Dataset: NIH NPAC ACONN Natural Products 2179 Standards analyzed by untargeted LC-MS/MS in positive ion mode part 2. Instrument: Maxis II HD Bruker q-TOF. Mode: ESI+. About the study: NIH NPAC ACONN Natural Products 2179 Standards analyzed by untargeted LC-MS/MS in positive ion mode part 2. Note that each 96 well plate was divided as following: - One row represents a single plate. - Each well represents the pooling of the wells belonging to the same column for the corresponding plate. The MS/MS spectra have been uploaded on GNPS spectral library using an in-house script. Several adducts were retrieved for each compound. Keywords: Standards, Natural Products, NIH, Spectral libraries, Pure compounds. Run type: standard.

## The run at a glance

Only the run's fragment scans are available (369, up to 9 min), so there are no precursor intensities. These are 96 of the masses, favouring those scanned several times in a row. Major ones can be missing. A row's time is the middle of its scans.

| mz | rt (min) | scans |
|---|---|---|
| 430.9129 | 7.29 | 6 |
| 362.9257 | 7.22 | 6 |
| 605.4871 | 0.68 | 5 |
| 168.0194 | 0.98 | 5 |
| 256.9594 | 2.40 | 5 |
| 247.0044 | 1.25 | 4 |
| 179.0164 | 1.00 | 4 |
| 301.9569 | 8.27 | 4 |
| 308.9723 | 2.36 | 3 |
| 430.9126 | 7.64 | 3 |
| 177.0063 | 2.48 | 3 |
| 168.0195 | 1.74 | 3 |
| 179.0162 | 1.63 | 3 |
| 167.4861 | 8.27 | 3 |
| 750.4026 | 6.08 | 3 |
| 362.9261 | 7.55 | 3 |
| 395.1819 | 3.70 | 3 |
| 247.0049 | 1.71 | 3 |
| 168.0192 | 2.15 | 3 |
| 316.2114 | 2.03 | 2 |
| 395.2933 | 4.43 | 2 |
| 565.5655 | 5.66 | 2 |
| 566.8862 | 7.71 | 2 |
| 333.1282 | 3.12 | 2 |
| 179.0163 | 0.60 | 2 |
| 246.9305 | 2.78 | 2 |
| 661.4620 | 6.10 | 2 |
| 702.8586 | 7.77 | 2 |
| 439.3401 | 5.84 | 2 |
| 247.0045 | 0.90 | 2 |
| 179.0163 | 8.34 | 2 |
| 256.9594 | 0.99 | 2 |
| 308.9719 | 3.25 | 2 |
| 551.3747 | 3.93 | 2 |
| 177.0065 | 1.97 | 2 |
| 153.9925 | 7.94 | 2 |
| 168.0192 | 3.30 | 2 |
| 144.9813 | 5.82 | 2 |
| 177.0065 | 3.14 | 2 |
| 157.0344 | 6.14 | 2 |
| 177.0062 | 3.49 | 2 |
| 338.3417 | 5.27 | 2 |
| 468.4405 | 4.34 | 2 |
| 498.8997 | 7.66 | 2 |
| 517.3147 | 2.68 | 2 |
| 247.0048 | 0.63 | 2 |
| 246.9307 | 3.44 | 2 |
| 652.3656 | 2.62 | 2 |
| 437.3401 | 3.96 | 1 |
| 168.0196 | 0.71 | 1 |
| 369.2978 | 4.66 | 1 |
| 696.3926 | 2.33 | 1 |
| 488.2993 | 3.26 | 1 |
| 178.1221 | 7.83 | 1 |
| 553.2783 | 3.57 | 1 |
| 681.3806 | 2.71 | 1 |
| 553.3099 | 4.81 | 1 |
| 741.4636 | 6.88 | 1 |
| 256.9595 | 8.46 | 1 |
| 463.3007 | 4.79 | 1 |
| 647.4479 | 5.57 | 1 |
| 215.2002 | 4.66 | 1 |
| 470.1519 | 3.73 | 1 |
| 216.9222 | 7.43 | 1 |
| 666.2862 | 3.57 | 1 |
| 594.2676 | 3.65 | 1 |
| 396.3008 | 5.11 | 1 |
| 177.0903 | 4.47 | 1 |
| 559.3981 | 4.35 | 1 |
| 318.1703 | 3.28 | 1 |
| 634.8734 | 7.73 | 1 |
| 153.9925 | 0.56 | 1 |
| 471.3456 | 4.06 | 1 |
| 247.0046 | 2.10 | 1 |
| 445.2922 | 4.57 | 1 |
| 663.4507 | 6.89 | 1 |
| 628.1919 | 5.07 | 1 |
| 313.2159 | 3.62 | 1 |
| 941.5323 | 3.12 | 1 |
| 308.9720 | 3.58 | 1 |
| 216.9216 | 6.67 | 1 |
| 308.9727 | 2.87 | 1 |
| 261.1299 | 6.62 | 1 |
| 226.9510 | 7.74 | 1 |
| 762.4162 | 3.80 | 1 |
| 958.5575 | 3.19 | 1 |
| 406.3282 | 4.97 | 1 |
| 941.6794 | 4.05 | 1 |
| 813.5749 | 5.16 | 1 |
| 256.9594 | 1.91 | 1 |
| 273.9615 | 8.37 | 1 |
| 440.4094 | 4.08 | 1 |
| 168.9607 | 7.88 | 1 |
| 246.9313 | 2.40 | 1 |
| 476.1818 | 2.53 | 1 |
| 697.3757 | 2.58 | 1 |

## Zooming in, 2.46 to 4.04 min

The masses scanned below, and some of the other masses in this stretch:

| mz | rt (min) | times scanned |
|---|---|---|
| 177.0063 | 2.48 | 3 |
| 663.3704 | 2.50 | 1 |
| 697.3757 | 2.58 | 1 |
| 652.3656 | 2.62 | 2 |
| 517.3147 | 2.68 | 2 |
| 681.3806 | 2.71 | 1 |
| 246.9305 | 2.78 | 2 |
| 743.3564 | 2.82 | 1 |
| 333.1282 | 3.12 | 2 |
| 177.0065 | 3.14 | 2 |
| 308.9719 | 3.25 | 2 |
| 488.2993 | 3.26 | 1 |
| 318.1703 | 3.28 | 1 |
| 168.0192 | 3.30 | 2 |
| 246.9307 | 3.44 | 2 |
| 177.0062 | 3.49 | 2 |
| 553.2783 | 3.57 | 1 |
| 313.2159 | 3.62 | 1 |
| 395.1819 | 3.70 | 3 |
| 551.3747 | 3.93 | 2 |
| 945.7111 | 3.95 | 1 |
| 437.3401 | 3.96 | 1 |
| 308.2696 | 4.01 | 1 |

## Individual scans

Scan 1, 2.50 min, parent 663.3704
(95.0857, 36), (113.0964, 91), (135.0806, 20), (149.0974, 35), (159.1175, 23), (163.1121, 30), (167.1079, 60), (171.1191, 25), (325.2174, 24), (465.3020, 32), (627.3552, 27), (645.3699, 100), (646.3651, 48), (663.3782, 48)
Ion formula C36H55O11+; adduct and structure open. (p = 0.99)

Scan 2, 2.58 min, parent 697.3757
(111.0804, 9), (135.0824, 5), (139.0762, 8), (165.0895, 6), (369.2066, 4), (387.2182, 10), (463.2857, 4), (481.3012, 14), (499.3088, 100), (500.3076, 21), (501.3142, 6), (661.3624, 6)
C36H57O13+; most likely C36H56O13 as [M+H]+. No structure assigned. (p = 0.91) Likely class: Steroids and steroid derivatives.

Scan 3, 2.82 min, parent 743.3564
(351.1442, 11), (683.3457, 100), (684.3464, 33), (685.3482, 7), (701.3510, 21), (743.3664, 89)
C38H56NaO13+; most likely C38H56O13 as [M+Na]+. No structure assigned. (p = 0.92).
Chance of each structure for C38H56O13 [M+Na]+: Cucurbitacin B 2-O-beta-D-glucoside, CC(=O)OC(C)(C)C=CC(=O)C(C)(O)C1C(O)CC2(C)C3CC=C4C(CC(OC5OC(CO)C(O)C(O)C5O)C(=O)C4(C)C)C3(C)C(=O)CC12C (0.15); CC(=O)OC(C)(C)C=CC(=O)C(C)(O)C1C(OC2OC(CO)C(O)C(O)C2O)CC2(C)C3CC=C4C(CC(O)C(=O)C4(C)C)C3(C)C(=O)CC12C (0.04); none of these (0.81)

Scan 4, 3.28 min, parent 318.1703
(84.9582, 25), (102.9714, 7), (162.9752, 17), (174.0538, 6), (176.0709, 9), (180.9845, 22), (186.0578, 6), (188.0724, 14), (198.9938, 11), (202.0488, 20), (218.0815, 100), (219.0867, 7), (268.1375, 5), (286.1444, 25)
Ion formula C18H24NO4+; adduct and structure open. (p = 0.99) Likely class: Furopyridines.

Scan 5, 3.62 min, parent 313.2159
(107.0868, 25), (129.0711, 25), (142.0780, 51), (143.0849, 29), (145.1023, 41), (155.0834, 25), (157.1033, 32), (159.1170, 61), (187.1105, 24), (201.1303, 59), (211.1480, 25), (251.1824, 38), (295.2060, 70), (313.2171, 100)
Ion formula C21H29O2+; adduct and structure open. (p = 1.00).
Chance of each structure: CC(=O)C1(O)CCC2C3C(O)CC4=CC(O)CCC4(C)C3CCC21C as [M+H-2H2O]+ (0.16); CC(=O)C1(O)CCC2C3=CC=C4CC(O)CCC4(C)C3CCC21C as [M+H-H2O]+ (0.04); none of these (0.80)

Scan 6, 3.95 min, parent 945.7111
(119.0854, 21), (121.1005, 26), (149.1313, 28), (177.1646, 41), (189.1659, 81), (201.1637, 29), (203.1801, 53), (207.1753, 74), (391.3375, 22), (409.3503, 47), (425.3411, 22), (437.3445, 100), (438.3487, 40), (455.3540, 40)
Ion formula C60H97O8+; adduct and structure open. (p = 0.99).
Chance of each structure for C30H48O4 [2M+H]+: Hederagenin, CC1(C)CCC2(C(=O)O)CCC3(C)C(=CCC4C5(C)CCC(O)C(C)(CO)C5CCC43C)C2C1 (0.28); 24-hydroxyursolic acid, CC1CCC2(C(=O)O)CCC3(C)C(=CCC4C5(C)CCC(O)C(C)(CO)C5CCC43C)C2C1C (0.14); azukisapogenol, CC1(C(=O)O)CCC2(C)CCC3(C)C(=CCC4C5(C)CCC(O)C(C)(CO)C5CCC43C)C2C1 (0.04); none of these (0.54)

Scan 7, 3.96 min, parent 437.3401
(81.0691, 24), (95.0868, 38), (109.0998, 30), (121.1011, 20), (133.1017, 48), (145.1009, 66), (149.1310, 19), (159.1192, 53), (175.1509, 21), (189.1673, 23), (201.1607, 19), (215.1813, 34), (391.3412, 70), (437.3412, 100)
Ion formula C30H45O2+; adduct and structure open. (p = 0.98) Likely class: Prenol lipids.

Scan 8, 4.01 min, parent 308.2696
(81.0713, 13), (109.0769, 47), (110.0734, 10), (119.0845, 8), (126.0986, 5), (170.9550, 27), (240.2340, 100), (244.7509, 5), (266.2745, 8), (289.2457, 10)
C18H34N3O+; most likely C18H33N3O as [M+H]+. No structure assigned. (p = 0.95).
Chance of each structure for C18H33N3O [M+H]+: CCCCCCCCCCCC(=O)NCCCn1cccn1 (in silico) (0.15); N-(3-imidazol-1-ylpropyl)dodecanamide, CCCCCCCCCCCC(=O)NCCCn1ccnc1 (0.03); none of these (0.82)

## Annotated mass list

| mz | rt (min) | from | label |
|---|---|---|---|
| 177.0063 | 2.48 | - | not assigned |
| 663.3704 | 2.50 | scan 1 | C36H55O11+ |
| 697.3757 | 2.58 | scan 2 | probably C36H56O13 [M+H]+ |
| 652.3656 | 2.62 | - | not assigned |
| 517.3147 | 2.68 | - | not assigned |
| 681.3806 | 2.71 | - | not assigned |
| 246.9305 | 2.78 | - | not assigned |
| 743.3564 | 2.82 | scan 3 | probably C38H56O13 [M+Na]+ |
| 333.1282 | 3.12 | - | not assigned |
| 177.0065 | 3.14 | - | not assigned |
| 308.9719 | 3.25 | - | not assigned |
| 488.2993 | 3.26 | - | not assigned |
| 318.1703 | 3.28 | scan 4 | C18H24NO4+ |
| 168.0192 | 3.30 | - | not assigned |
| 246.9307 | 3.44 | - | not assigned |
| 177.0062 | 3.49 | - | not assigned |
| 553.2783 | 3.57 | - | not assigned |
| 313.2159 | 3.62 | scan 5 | C21H29O2+ |
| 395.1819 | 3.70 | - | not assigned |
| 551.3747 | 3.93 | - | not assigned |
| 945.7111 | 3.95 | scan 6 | C60H97O8+ |
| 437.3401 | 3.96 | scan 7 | C30H45O2+ |
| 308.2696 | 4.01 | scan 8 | probably C18H33N3O [M+H]+ |